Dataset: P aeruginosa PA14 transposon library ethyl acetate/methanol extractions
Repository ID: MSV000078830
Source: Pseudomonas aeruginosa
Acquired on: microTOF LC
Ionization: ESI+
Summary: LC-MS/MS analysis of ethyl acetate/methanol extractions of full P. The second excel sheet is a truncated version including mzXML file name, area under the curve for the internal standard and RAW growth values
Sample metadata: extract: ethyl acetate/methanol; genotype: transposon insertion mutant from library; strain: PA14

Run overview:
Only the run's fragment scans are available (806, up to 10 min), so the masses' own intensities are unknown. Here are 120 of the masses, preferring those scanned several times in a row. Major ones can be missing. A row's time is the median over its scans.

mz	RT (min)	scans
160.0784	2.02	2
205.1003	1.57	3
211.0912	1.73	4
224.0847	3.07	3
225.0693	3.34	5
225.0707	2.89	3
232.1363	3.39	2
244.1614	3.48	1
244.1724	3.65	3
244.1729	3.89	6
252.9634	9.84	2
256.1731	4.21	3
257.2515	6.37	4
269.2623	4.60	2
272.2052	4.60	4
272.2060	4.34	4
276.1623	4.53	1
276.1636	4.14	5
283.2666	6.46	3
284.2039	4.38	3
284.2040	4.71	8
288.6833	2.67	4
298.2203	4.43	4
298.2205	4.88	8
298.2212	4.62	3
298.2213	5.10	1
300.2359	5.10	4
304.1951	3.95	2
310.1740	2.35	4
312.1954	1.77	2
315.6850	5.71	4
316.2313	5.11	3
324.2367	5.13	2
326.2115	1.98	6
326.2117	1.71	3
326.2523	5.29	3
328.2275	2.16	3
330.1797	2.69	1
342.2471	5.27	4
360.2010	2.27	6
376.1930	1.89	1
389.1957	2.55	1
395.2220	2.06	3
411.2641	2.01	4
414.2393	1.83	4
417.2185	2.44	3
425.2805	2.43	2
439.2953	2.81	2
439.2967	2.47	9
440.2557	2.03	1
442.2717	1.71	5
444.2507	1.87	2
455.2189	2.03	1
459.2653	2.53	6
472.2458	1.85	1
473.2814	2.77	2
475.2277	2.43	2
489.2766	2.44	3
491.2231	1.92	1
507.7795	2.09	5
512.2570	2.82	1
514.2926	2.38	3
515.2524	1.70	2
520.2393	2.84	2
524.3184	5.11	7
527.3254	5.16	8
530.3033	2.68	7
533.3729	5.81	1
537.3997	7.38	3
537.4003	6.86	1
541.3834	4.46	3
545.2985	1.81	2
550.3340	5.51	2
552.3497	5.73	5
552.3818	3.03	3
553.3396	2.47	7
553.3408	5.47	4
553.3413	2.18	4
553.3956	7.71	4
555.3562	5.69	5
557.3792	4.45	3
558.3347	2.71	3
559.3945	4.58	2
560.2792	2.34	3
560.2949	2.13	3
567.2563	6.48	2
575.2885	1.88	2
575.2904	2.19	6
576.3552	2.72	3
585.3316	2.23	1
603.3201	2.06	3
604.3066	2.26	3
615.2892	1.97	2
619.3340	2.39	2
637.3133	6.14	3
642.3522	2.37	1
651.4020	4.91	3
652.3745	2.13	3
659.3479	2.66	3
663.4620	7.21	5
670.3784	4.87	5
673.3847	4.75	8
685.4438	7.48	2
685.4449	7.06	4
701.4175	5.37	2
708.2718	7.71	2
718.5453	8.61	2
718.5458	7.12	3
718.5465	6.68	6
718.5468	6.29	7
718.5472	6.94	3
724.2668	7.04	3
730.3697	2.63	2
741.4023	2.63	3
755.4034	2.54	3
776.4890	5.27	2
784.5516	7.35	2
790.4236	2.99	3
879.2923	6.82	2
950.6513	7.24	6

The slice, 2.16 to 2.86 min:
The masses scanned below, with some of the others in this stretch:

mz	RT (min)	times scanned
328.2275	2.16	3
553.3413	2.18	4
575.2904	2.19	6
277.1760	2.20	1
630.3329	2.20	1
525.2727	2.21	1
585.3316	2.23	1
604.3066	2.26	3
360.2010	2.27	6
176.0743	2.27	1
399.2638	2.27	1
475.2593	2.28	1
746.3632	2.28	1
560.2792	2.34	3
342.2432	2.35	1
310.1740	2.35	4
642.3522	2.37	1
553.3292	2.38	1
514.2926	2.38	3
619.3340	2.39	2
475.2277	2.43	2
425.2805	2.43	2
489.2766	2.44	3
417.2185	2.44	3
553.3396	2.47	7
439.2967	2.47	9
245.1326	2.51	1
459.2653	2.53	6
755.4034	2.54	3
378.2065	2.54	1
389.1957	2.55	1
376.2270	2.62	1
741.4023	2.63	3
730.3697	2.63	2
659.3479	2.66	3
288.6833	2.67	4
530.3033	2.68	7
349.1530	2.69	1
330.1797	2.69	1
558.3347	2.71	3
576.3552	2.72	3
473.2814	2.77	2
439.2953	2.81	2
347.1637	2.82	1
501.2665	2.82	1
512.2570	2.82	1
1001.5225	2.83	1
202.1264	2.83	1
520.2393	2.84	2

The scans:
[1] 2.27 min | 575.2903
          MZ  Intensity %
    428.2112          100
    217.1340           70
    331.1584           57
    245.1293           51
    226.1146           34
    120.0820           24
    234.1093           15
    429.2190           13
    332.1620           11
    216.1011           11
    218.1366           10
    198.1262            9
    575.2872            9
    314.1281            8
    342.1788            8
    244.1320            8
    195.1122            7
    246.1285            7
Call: [M+H]+ of C27H38N6O8; probably NC(=O)CCC(NC(=O)C1CCCN1C(=O)C1CCCN1C(=O)C(N)Cc1ccccc1)C(=O)NC(CO)C(=O)O or a near isomer. Likely class: Polypeptides.
Assigned peaks: 575.2872 = C27H39N6O8+ precursor | 429.2190 = C20H33N2O8+ | 246.1285 = C18H16N+ | 245.1293 = C14H17N2O2+ | 234.1093 = C8H16N3O5+ | 226.1146 = C5H16N5O5+ | 217.1340 = C13H17N2O+ | 216.1011 = C13H14NO2+ | 198.1262 = C14H16N+ | 195.1122 = C10H15N2O2+ | 120.0820 = C8H10N+

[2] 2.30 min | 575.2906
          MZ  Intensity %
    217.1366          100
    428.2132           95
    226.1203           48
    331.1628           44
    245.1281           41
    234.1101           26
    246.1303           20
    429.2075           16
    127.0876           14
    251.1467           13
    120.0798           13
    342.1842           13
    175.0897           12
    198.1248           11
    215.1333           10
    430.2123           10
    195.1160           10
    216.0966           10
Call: Composition C27H39N6O8+; not identified further. Likely class: Polypeptides. A better scan would help confirm this.
Assigned peaks: 245.1281 = C14H17N2O2+ | 216.0966 = C8H14N3O4+ | 198.1248 = C9H16N3O2+ | 195.1160 = C15H15+ | 127.0876 = C6H11N2O+ | 120.0798 = C8H10N+

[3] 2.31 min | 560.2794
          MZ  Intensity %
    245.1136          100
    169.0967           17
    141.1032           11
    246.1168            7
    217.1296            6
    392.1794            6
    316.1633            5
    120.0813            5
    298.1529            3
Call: [M+H]+ of C27H37N5O8; probably CC(N)C(=O)N1CCCC1C(=O)NC(Cc1ccccc1)C(=O)N1CCCC1C(=O)NC(CCC(=O)O)C(=O)O or a near isomer. Likely class: Polypeptides.
Assigned peaks: 245.1136 = C10H17N2O5+ | 217.1296 = C8H17N4O3+ | 169.0967 = C8H13N2O2+ | 141.1032 = C7H13N2O+ | 120.0813 = C8H10N+

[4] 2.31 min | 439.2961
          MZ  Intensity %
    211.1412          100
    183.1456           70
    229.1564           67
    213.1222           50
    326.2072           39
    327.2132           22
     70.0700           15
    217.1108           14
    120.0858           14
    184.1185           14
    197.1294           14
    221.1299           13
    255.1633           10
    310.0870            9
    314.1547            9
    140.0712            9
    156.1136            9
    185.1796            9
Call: Ion C22H39N4O5+, likely [M+H]+ of C22H38N4O5; structure open. Likely class: Polypeptides. A better scan would help confirm this.
Assigned peaks: 327.2132 = C18H31O5+ | 326.2072 = C16H28N3O4+ | 255.1633 = C8H23N4O5+ | 213.1222 = C10H17N2O3+ | 211.1412 = C6H19N4O4+ | 197.1294 = C10H17N2O2+ | 156.1136 = C7H14N3O+ | 140.0712 = C7H10NO2+
Possible structures for C22H38N4O5 [M+H]+ (probability): 6% CCC(C)C(N)C(=O)N1CCCC1C(=O)NC(CC(C)C)C(=O)N1CCCC1C(=O)O (in silico) | 6% CC(C)CC(N)C(=O)N1CCCC1C(=O)NC(CC(C)C)C(=O)N1CCCC1C(=O)O (in silico) | 4% CCC(C)C(NC(=O)C1CCCN1C(=O)C(N)CC(C)C)C(=O)N1CCCC1C(=O)O (in silico) | 84% something else

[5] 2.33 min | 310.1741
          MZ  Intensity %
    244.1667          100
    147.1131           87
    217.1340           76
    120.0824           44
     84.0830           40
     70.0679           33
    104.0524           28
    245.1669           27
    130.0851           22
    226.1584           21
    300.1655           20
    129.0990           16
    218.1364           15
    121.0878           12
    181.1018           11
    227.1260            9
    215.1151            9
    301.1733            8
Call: Tentative composition C15H24N3O4+. The call may need more than this one scan.
Assigned peaks: 244.1667 = C11H22N3O3+ | 227.1260 = C12H19O4+ | 217.1340 = C13H17N2O+ | 181.1018 = C14H13+ | 147.1131 = C6H15N2O2+ | 130.0851 = C6H12NO2+ | 120.0824 = C8H10N+
Possible structures for C15H23N3O4 [M+H]+ (probability): 35% Pro-Pro-Pro, O=C(O)C1CCCN1C(=O)C1CCCN1C(=O)C1CCCN1 | 65% something else

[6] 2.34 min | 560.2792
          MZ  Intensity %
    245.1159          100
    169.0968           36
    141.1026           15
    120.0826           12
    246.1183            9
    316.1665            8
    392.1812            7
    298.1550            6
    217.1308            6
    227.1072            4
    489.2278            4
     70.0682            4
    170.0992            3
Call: [M+H]+ of C27H37N5O8; probably CC(N)C(=O)N1CCCC1C(=O)NC(Cc1ccccc1)C(=O)N1CCCC1C(=O)NC(CCC(=O)O)C(=O)O or a near isomer. Likely class: Polypeptides.
Assigned peaks: 489.2278 = C25H33N2O8+ | 298.1550 = C17H20N3O2+ | 227.1072 = C15H15O2+ | 217.1308 = C8H17N4O3+ | 169.0968 = C8H13N2O2+ | 141.1026 = C7H13N2O+ | 120.0826 = C8H10N+

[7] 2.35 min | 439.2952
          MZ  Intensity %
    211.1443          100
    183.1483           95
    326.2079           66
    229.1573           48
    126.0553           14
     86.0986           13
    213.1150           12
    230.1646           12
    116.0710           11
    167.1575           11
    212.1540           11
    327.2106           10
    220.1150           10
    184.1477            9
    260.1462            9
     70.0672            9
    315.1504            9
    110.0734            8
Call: Ion C22H39N4O5+, likely [M+H]+ of C22H38N4O5; structure open. Likely class: Polypeptides. A better scan would help confirm this.
Assigned peaks: 260.1462 = C12H22NO5+ | 230.1646 = C14H20N3+ | 211.1443 = C11H19N2O2+ | 183.1483 = C10H19N2O+ | 126.0553 = C6H8NO2+ | 116.0710 = C5H10NO2+
Possible structures for C22H38N4O5 [M+H]+ (probability): 6% CCC(C)C(N)C(=O)N1CCCC1C(=O)NC(CC(C)C)C(=O)N1CCCC1C(=O)O (in silico) | 6% CC(C)CC(N)C(=O)N1CCCC1C(=O)NC(CC(C)C)C(=O)N1CCCC1C(=O)O (in silico) | 4% CCC(C)C(NC(=O)C1CCCN1C(=O)C(N)CC(C)C)C(=O)N1CCCC1C(=O)O (in silico) | 84% something else

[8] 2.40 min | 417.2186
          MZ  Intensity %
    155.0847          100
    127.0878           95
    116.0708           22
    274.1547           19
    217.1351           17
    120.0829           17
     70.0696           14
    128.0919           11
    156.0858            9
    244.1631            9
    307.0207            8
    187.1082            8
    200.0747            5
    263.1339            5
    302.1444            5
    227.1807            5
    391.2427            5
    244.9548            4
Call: Tentative composition C21H29N4O5+. A better scan would help confirm this.
Assigned peaks: 274.1547 = C15H20N3O2+ | 263.1339 = C9H19N4O5+ | 244.1631 = C11H22N3O3+ | 227.1807 = C17H23+ | 217.1351 = C13H17N2O+ | 187.1082 = C8H15N2O3+ | 155.0847 = C12H11+ | 127.0878 = C6H11N2O+ | 116.0708 = C5H10NO2+
Possible structures for C21H28N4O5 [M+H]+ (probability): 13% NCC(=O)N1CCCC1C(=O)NC(Cc1ccccc1)C(=O)N1CCCC1C(=O)O (in silico) | 87% something else

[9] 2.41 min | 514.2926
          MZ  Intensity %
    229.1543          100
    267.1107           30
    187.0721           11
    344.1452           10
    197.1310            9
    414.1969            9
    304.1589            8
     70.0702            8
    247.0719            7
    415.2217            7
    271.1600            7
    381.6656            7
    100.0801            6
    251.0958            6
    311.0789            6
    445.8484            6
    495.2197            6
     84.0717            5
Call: Ion C23H40N5O8+, likely [M+H]+ of C23H39N5O8; structure open. A better scan would help confirm this.
Assigned peaks: 414.1969 = C17H28N5O7+ | 344.1452 = C14H22N3O7+ | 311.0789 = C14H15O8+ | 304.1589 = C11H22N5O5+ | 271.1600 = C8H23N4O6+ | 251.0958 = C7H15N4O6+ | 247.0719 = C12H11N2O4+ | 229.1543 = C11H21N2O3+ | 197.1310 = C15H17+ | 187.0721 = C7H11N2O4+

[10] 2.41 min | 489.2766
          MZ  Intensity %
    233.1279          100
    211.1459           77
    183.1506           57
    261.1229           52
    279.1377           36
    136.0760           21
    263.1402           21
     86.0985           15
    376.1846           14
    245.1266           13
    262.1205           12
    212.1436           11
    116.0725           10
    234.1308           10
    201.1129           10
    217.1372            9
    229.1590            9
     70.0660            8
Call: Ion C25H37N4O6+, likely [M+H]+ of C25H36N4O6; structure open. A better scan would help confirm this.
Assigned peaks: 376.1846 = C19H26N3O5+ | 279.1377 = C19H19O2+ | 261.1229 = C14H17N2O3+ | 233.1279 = C13H17N2O2+ | 229.1590 = C16H21O+ | 212.1436 = C15H18N+ | 183.1506 = C10H19N2O+ | 136.0760 = C8H10NO+ | 116.0725 = C5H10NO2+ | 70.0660 = C4H8N+
Possible structures for C25H36N4O6 [M+H]+ (probability): 24% CC(C)CC(N)C(=O)N1CCCC1C(=O)NC(Cc1ccc(O)cc1)C(=O)N1CCCC1C(=O)O | 4% CCC(C)C(N)C(=O)N1CCCC1C(=O)NC(Cc1ccc(O)cc1)C(=O)N1CCCC1C(=O)O (in silico) | 72% something else

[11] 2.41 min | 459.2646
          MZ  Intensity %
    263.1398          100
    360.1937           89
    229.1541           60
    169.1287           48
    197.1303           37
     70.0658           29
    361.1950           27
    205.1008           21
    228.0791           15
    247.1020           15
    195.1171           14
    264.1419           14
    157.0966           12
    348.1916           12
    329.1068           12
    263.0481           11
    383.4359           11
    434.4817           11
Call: Tentative composition C24H35N4O5+. A better scan would help confirm this.
Assigned peaks: 360.1937 = C19H26N3O4+ | 263.1398 = C14H19N2O3+ | 247.1020 = C8H15N4O5+ | 229.1541 = C11H21N2O3+ | 205.1008 = C16H13+ | 195.1171 = C15H15+ | 157.0966 = C7H13N2O2+ | 70.0658 = C4H8N+
Possible structures for C24H34N4O5 [M+H]+ (probability): 8% CC(C)C(N)C(=O)N1CCCC1C(=O)N1CCCC1C(=O)NC(Cc1ccccc1)C(=O)O (in silico) | 3% CC(C)C(NC(=O)C1CCCN1)C(=O)N1CCCC1C(=O)NC(Cc1ccccc1)C(=O)O (in silico) | 3% CC(C)C(N)C(=O)N1CCCC1C(=O)NC(Cc1ccccc1)C(=O)N1CCCC1C(=O)O (in silico) | 86% something else

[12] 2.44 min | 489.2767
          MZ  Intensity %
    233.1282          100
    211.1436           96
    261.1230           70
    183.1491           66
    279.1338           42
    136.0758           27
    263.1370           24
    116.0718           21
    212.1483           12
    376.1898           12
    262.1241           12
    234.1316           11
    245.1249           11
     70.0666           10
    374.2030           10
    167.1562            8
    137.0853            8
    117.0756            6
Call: Tentative composition C25H37N4O6+. A better scan would help confirm this.
Assigned peaks: 374.2030 = C20H28N3O4+ | 279.1338 = C14H19N2O4+ | 261.1230 = C14H17N2O3+ | 245.1249 = C9H17N4O4+ | 233.1282 = C13H17N2O2+ | 211.1436 = C11H19N2O2+ | 183.1491 = C10H19N2O+ | 167.1562 = C10H19N2+ | 136.0758 = C8H10NO+ | 116.0718 = C5H10NO2+ | 70.0666 = C4H8N+
Possible structures for C25H36N4O6 [M+H]+ (probability): 21% CC(C)CC(N)C(=O)N1CCCC1C(=O)NC(Cc1ccc(O)cc1)C(=O)N1CCCC1C(=O)O | 3% CCC(C)C(N)C(=O)N1CCCC1C(=O)NC(Cc1ccc(O)cc1)C(=O)N1CCCC1C(=O)O (in silico) | 76% something else

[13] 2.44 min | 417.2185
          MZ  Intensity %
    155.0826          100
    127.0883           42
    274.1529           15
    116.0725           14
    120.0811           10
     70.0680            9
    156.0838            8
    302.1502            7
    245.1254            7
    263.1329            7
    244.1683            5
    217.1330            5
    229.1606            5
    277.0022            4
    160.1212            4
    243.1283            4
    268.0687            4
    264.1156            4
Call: Ion C21H29N4O5+, likely [M+H]+ of C21H28N4O5; structure open. A better scan would help confirm this.
Assigned peaks: 302.1502 = C16H20N3O3+ | 274.1529 = C15H20N3O2+ | 263.1329 = C9H19N4O5+ | 245.1254 = C9H17N4O4+ | 229.1606 = C16H21O+ | 217.1330 = C13H17N2O+ | 155.0826 = C7H11N2O2+ | 127.0883 = C6H11N2O+ | 120.0811 = C8H10N+
Possible structures for C21H28N4O5 [M+H]+ (probability): 15% NCC(=O)N1CCCC1C(=O)NC(Cc1ccccc1)C(=O)N1CCCC1C(=O)O (in silico) | 85% something else

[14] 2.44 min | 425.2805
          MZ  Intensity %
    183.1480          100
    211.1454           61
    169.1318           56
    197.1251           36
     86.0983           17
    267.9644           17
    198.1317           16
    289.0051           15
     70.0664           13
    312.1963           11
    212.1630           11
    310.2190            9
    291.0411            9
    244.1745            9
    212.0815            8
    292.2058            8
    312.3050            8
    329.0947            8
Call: Ion C21H37N4O5+, likely [M+H]+ of C21H36N4O5; structure open. A better scan would help confirm this.
Assigned peaks: 312.1963 = C20H26NO2+ | 212.0815 = C12H10N3O+ | 211.1454 = C11H19N2O2+ | 197.1251 = C5H17N4O4+ | 183.1480 = C10H19N2O+ | 169.1318 = C9H17N2O+ | 86.0983 = C5H12N+ | 70.0664 = C4H8N+
Possible structures for C21H36N4O5 [M+H]+ (probability): 12% CC(C)CC(N)C(=O)N1CCCC1C(=O)NC(C(=O)N1CCCC1C(=O)O)C(C)C (in silico) | 4% CCC(C)C(N)C(=O)N1CCCC1C(=O)NC(C(=O)N1CCCC1C(=O)O)C(C)C (in silico) | 84% something else

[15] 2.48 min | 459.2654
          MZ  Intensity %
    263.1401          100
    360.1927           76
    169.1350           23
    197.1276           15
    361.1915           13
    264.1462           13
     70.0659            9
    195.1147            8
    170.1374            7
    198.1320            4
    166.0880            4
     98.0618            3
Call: Tentative composition C24H35N4O5+. A better scan would help confirm this.
Assigned peaks: 361.1915 = C23H25N2O2+ | 360.1927 = C19H26N3O4+ | 197.1276 = C10H17N2O2+ | 169.1350 = C9H17N2O+ | 70.0659 = C4H8N+
Possible structures for C24H34N4O5 [M+H]+ (probability): 8% CC(C)C(N)C(=O)N1CCCC1C(=O)N1CCCC1C(=O)NC(Cc1ccccc1)C(=O)O (in silico) | 3% CC(C)C(N)C(=O)N1CCCC1C(=O)NC(Cc1ccccc1)C(=O)N1CCCC1C(=O)O (in silico) | 3% CC(C)C(NC(=O)C1CCCN1)C(=O)N1CCCC1C(=O)NC(Cc1ccccc1)C(=O)O (in silico) | 86% something else

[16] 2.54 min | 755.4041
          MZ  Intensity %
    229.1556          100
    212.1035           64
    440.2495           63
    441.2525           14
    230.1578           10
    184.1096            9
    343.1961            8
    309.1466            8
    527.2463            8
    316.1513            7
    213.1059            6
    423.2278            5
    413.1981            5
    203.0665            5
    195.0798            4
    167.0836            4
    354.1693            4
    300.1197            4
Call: Ion C33H55N8O12+, likely [M+H]+ of C33H54N8O12; structure open.
Assigned peaks: 229.1556 = C11H21N2O3+ | 212.1035 = C9H14N3O3+ | 195.0798 = C14H11O+

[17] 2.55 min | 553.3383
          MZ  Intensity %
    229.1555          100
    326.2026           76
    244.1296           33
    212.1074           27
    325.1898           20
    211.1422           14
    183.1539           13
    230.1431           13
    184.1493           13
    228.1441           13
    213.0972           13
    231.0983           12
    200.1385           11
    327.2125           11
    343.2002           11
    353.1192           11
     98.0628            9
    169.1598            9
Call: Ion C26H45N6O7+, likely [M+H]+ of C26H44N6O7; structure open. A better scan would help confirm this.
Assigned peaks: 353.1192 = C13H17N6O6+ | 326.2026 = C11H28N5O6+ | 325.1898 = C15H25N4O4+ | 244.1296 = C10H18N3O4+ | 229.1555 = C11H21N2O3+ | 228.1441 = C9H18N5O2+ | 212.1074 = C14H14NO+ | 200.1385 = C9H18N3O2+ | 169.1598 = C11H21O+

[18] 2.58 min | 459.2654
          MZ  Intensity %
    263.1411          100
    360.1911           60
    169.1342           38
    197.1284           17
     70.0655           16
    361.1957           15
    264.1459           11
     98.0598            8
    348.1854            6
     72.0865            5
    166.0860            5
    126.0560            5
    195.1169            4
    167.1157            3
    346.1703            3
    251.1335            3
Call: Tentative composition C24H35N4O5+. A better scan would help confirm this.
Assigned peaks: 360.1911 = C19H26N3O4+ | 197.1284 = C10H17N2O2+ | 169.1342 = C9H17N2O+ | 166.0860 = C9H12NO2+ | 126.0560 = C6H8NO2+ | 98.0598 = C5H8NO+ | 70.0655 = C4H8N+

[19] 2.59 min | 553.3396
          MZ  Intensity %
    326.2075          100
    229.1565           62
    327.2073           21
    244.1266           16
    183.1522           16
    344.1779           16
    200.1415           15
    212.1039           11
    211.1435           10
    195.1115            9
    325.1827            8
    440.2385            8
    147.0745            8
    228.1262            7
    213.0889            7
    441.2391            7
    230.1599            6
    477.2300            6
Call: Ion C26H45N6O7+, likely [M+H]+ of C26H44N6O7; structure open. A better scan would help confirm this.
Assigned peaks: 440.2385 = C21H34N3O7+ | 325.1827 = C10H25N6O6+ | 228.1262 = C12H14N5+ | 212.1039 = C9H14N3O3+ | 211.1435 = C11H19N2O2+

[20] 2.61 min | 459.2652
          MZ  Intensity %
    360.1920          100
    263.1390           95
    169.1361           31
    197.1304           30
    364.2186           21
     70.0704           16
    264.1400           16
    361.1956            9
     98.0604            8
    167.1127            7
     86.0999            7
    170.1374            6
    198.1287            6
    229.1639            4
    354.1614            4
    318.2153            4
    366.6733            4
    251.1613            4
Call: Tentative composition C24H35N4O5+. A better scan would help confirm this.
Assigned peaks: 364.2186 = C19H30N3O4+ | 360.1920 = C19H26N3O4+ | 318.2153 = C18H28N3O2+ | 263.1390 = C14H19N2O3+ | 229.1639 = C10H21N4O2+ | 198.1287 = C14H16N+ | 167.1127 = C4H15N4O3+ | 98.0604 = C5H8NO+
Possible structures for C24H34N4O5 [M+H]+ (probability): 7% CC(C)C(N)C(=O)N1CCCC1C(=O)N1CCCC1C(=O)NC(Cc1ccccc1)C(=O)O (in silico) | 3% CC(C)C(NC(=O)C1CCCN1)C(=O)N1CCCC1C(=O)NC(Cc1ccccc1)C(=O)O (in silico) | 90% something else

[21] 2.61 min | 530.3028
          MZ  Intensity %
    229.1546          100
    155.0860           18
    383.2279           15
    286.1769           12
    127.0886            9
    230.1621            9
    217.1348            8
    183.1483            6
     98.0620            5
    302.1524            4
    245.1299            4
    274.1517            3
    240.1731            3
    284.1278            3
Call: Ion C27H40N5O6+, likely [M+H]+ of C27H39N5O6; structure open. A better scan would help confirm this.
Assigned peaks: 383.2279 = C18H31N4O5+ | 302.1524 = C16H20N3O3+ | 230.1621 = C9H20N5O2+ | 229.1546 = C11H21N2O3+ | 217.1348 = C13H17N2O+ | 183.1483 = C10H19N2O+ | 155.0860 = C12H11+
Possible structures for C27H39N5O6 [M+H]+ (probability): 26% CCC(C)C(NC(=O)C1CCCN1C(=O)CNC(=O)C1CCCN1C(=O)C(N)Cc1ccccc1)C(=O)O | 6% CC(C)CC(NC(=O)C1CCCN1C(=O)CNC(=O)C1CCCN1C(=O)C(N)Cc1ccccc1)C(=O)O (in silico) | 3% CCC(C)C(NC(=O)C1CCCN1C(=O)C(Cc1ccccc1)NC(=O)C1CCCN1C(=O)CN)C(=O)O | 65% something else

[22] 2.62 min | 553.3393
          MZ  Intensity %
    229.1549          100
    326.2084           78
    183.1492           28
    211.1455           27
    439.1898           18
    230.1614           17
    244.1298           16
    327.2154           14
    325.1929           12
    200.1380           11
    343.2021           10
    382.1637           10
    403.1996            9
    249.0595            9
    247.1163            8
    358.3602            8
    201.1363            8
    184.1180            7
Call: Ion C26H45N6O7+, likely [M+H]+ of C26H44N6O7; structure open. A better scan would help confirm this.
Assigned peaks: 439.1898 = C18H27N6O7+ | 382.1637 = C17H24N3O7+ | 244.1298 = C10H18N3O4+ | 230.1614 = C9H20N5O2+ | 229.1549 = C11H21N2O3+ | 211.1455 = C11H19N2O2+ | 184.1180 = C7H14N5O+ | 183.1492 = C10H19N2O+

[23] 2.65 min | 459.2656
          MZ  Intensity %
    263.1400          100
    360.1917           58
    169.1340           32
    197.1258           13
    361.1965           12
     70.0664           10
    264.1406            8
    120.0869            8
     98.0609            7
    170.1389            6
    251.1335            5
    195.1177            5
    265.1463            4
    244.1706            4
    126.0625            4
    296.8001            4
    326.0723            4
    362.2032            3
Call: Tentative composition C24H35N4O5+. A better scan would help confirm this.
Assigned peaks: 360.1917 = C19H26N3O4+ | 251.1335 = C8H19N4O5+ | 244.1706 = C16H22NO+ | 197.1258 = C5H17N4O4+ | 195.1177 = C15H15+ | 169.1340 = C9H17N2O+ | 98.0609 = C5H8NO+ | 70.0664 = C4H8N+
Possible structures for C24H34N4O5 [M+H]+ (probability): 8% CC(C)C(N)C(=O)N1CCCC1C(=O)N1CCCC1C(=O)NC(Cc1ccccc1)C(=O)O (in silico) | 3% CC(C)C(NC(=O)C1CCCN1)C(=O)N1CCCC1C(=O)NC(Cc1ccccc1)C(=O)O (in silico) | 89% something else

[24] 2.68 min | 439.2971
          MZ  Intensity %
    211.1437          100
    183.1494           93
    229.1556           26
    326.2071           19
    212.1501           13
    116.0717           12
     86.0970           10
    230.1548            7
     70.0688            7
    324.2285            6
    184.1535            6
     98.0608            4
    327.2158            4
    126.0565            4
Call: Tentative composition C22H39N4O5+. A better scan would help confirm this.
Assigned peaks: 326.2071 = C16H28N3O4+ | 324.2285 = C17H30N3O3+ | 230.1548 = C15H20NO+ | 229.1556 = C11H21N2O3+ | 211.1437 = C11H19N2O2+ | 183.1494 = C10H19N2O+ | 116.0717 = C5H10NO2+ | 86.0970 = C5H12N+
Possible structures for C22H38N4O5 [M+H]+ (probability): 5% CCC(C)C(N)C(=O)N1CCCC1C(=O)NC(CC(C)C)C(=O)N1CCCC1C(=O)O (in silico) | 4% CC(C)CC(N)C(=O)N1CCCC1C(=O)NC(CC(C)C)C(=O)N1CCCC1C(=O)O (in silico) | 3% CCC(C)C(NC(=O)C1CCCN1C(=O)C(N)CC(C)C)C(=O)N1CCCC1C(=O)O (in silico) | 88% something else

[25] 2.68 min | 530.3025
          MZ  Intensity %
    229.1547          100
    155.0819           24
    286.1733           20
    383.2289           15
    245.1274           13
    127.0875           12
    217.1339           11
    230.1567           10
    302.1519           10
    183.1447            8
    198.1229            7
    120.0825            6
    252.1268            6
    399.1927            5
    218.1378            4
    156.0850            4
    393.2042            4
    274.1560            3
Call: Tentatively CCC(C)C(NC(=O)C1CCCN1C(=O)CNC(=O)C1CCCN1C(=O)C(N)Cc1ccccc1)C(=O)O or a related isomer (C27H39N5O6, [M+H]+). Likely class: Polypeptides.
Assigned peaks: 399.1927 = C22H27N2O5+ | 302.1519 = C16H20N3O3+ | 252.1268 = C14H14N5+ | 245.1274 = C14H17N2O2+ | 229.1547 = C11H21N2O3+ | 217.1339 = C13H17N2O+ | 198.1229 = C9H16N3O2+ | 155.0819 = C7H11N2O2+ | 127.0875 = C6H11N2O+ | 120.0825 = C8H10N+
Possible structures for C27H39N5O6 [M+H]+ (probability): 36% CCC(C)C(NC(=O)C1CCCN1C(=O)CNC(=O)C1CCCN1C(=O)C(N)Cc1ccccc1)C(=O)O | 8% CC(C)CC(NC(=O)C1CCCN1C(=O)CNC(=O)C1CCCN1C(=O)C(N)Cc1ccccc1)C(=O)O (in silico) | 4% CCC(C)C(NC(=O)C1CCCN1C(=O)C(Cc1ccccc1)NC(=O)C1CCCN1C(=O)CN)C(=O)O | 52% something else

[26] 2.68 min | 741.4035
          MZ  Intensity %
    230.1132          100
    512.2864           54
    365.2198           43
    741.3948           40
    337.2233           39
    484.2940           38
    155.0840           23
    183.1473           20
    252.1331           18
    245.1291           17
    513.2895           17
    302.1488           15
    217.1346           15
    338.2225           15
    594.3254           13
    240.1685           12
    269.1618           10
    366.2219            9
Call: Tentative composition C36H53N8O9+. A better scan would help confirm this.
Assigned peaks: 741.3948 = C36H53N8O9+ precursor | 217.1346 = C13H17N2O+ | 155.0840 = C12H11+
Possible structures for C36H52N8O9 [M+H]+ (probability): 39% CCC(C)C(NC(=O)C1CCCN1C(=O)CNC(=O)C1CCCN1C(=O)C(N)Cc1ccccc1)C(=O)N1CCCC1C(=O)NC(CC(N)=O)C(=O)O | 61% something else

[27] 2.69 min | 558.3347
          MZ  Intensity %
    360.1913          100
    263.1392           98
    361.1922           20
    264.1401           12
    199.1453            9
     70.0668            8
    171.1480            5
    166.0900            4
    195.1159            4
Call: [M+H]+ of C29H43N5O6; probably CC(C)C(N)C(=O)NC(C(=O)N1CCCC1C(=O)N1CCCC1C(=O)NC(Cc1ccccc1)C(=O)O)C(C)C or a near isomer. Likely class: Polypeptides.
Assigned peaks: 263.1392 = C14H19N2O3+ | 199.1453 = C10H19N2O2+ | 171.1480 = C9H19N2O+ | 70.0668 = C4H8N+

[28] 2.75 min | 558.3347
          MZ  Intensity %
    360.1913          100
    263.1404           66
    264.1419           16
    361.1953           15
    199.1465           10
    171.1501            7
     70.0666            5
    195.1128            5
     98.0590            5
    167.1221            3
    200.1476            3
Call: [M+H]+ of C29H43N5O6; probably CC(C)C(N)C(=O)NC(C(=O)N1CCCC1C(=O)N1CCCC1C(=O)NC(Cc1ccccc1)C(=O)O)C(C)C or a near isomer. Likely class: Polypeptides.
Assigned peaks: 199.1465 = C15H19+ | 195.1128 = C10H15N2O2+ | 171.1501 = C9H19N2O+ | 98.0590 = C5H8NO+ | 70.0666 = C4H8N+

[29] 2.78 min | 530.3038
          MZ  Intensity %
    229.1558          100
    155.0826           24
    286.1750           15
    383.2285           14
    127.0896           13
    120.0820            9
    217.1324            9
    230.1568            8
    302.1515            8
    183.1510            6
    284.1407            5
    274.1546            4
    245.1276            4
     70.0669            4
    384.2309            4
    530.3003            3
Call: Tentatively CCC(C)C(NC(=O)C1CCCN1C(=O)CNC(=O)C1CCCN1C(=O)C(N)Cc1ccccc1)C(=O)O or a related isomer (C27H39N5O6, [M+H]+). Likely class: Polypeptides.
Assigned peaks: 530.3003 = C27H40N5O6+ precursor | 302.1515 = C16H20N3O3+ | 274.1546 = C15H20N3O2+ | 245.1276 = C14H17N2O2+ | 229.1558 = C11H21N2O3+ | 217.1324 = C13H17N2O+ | 183.1510 = C10H19N2O+ | 155.0826 = C7H11N2O2+ | 120.0820 = C8H10N+
Possible structures for C27H39N5O6 [M+H]+ (probability): 36% CCC(C)C(NC(=O)C1CCCN1C(=O)CNC(=O)C1CCCN1C(=O)C(N)Cc1ccccc1)C(=O)O | 8% CC(C)CC(NC(=O)C1CCCN1C(=O)CNC(=O)C1CCCN1C(=O)C(N)Cc1ccccc1)C(=O)O (in silico) | 4% CCC(C)C(NC(=O)C1CCCN1C(=O)C(Cc1ccccc1)NC(=O)C1CCCN1C(=O)CN)C(=O)O | 52% something else

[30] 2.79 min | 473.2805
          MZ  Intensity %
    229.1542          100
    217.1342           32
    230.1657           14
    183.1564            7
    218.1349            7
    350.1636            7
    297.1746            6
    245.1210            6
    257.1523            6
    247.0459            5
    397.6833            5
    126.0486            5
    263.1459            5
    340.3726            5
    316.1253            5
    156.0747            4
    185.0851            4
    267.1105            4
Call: Ion C25H37N4O5+, likely [M+H]+ of C25H36N4O5; structure open. Likely class: Polypeptides. A better scan would help confirm this.
Assigned peaks: 263.1459 = C19H19O+ | 247.0459 = C10H7N4O4+ | 230.1657 = C14H20N3+ | 229.1542 = C11H21N2O3+ | 217.1342 = C13H17N2O+
Possible structures for C25H36N4O5 [M+H]+ (probability): 15% CCC(C)C(NC(=O)C1CCCN1C(=O)C(Cc1ccccc1)NC(=O)C1CCCN1)C(=O)O (in silico) | 3% CC(C)CC(NC(=O)C1CCCN1C(=O)C(Cc1ccccc1)NC(=O)C1CCCN1)C(=O)O (in silico) | 82% something else

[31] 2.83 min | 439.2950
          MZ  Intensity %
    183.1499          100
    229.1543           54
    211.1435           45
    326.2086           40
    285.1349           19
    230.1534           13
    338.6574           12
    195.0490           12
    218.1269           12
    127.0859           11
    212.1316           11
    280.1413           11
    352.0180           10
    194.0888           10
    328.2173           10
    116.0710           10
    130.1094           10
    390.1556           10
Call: Ion C22H39N4O5+, likely [M+H]+ of C22H38N4O5; structure open. A better scan would help confirm this.
Assigned peaks: 230.1534 = C15H20NO+ | 229.1543 = C11H21N2O3+ | 218.1269 = C12H16N3O+ | 211.1435 = C11H19N2O2+ | 195.0490 = C7H7N4O3+ | 183.1499 = C10H19N2O+ | 127.0859 = C6H11N2O+ | 116.0710 = C5H10NO2+

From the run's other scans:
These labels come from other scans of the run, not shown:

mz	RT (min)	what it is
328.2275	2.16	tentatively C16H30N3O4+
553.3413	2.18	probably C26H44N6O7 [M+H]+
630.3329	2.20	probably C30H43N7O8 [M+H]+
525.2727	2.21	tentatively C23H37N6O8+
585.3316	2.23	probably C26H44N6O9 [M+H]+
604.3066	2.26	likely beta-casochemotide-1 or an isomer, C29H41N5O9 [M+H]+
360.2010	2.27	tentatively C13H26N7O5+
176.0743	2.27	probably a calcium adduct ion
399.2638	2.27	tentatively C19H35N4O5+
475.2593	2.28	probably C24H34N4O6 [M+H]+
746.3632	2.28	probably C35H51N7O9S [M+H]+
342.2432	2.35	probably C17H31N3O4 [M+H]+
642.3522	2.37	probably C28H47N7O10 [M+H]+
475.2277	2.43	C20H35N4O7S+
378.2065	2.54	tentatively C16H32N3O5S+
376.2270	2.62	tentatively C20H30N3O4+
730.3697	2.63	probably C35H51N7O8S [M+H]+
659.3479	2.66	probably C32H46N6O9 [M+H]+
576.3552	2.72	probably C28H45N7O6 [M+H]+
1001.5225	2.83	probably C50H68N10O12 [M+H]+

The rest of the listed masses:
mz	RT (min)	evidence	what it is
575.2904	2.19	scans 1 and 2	likely NC(=O)CCC(NC(=O)C1CCCN1C(=O)C1CCCN1C(=O)C(N)Cc1ccccc1)C(=O)NC(CO)C(=O)O or an isomer, C27H38N6O8 [M+H]+
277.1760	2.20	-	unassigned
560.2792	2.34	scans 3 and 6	likely CC(N)C(=O)N1CCCC1C(=O)NC(Cc1ccccc1)C(=O)N1CCCC1C(=O)NC(CCC(=O)O)C(=O)O or an isomer, C27H37N5O8 [M+H]+
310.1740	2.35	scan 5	tentatively C15H24N3O4+
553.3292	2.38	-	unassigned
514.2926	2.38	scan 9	probably C23H39N5O8 [M+H]+
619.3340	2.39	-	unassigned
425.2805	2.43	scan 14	probably C21H36N4O5 [M+H]+
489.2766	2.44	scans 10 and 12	probably C25H36N4O6 [M+H]+
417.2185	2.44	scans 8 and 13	probably C21H28N4O5 [M+H]+
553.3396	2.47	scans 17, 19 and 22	probably C26H44N6O7 [M+H]+
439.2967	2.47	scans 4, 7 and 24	probably C22H38N4O5 [M+H]+
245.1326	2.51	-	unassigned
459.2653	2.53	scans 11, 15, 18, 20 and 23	tentatively C24H35N4O5+
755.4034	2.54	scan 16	probably C33H54N8O12 [M+H]+
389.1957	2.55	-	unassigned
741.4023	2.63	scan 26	tentatively C36H53N8O9+
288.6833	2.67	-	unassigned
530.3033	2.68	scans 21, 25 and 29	tentatively CCC(C)C(NC(=O)C1CCCN1C(=O)CNC(=O)C1CCCN1C(=O)C(N)Cc1ccccc1)C(=O)O or an isomer, C27H39N5O6 [M+H]+
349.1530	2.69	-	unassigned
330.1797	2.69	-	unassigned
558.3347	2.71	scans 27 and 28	likely CC(C)C(N)C(=O)NC(C(=O)N1CCCC1C(=O)N1CCCC1C(=O)NC(Cc1ccccc1)C(=O)O)C(C)C or an isomer, C29H43N5O6 [M+H]+
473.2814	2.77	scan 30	probably C25H36N4O5 [M+H]+
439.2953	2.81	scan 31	probably C22H38N4O5 [M+H]+
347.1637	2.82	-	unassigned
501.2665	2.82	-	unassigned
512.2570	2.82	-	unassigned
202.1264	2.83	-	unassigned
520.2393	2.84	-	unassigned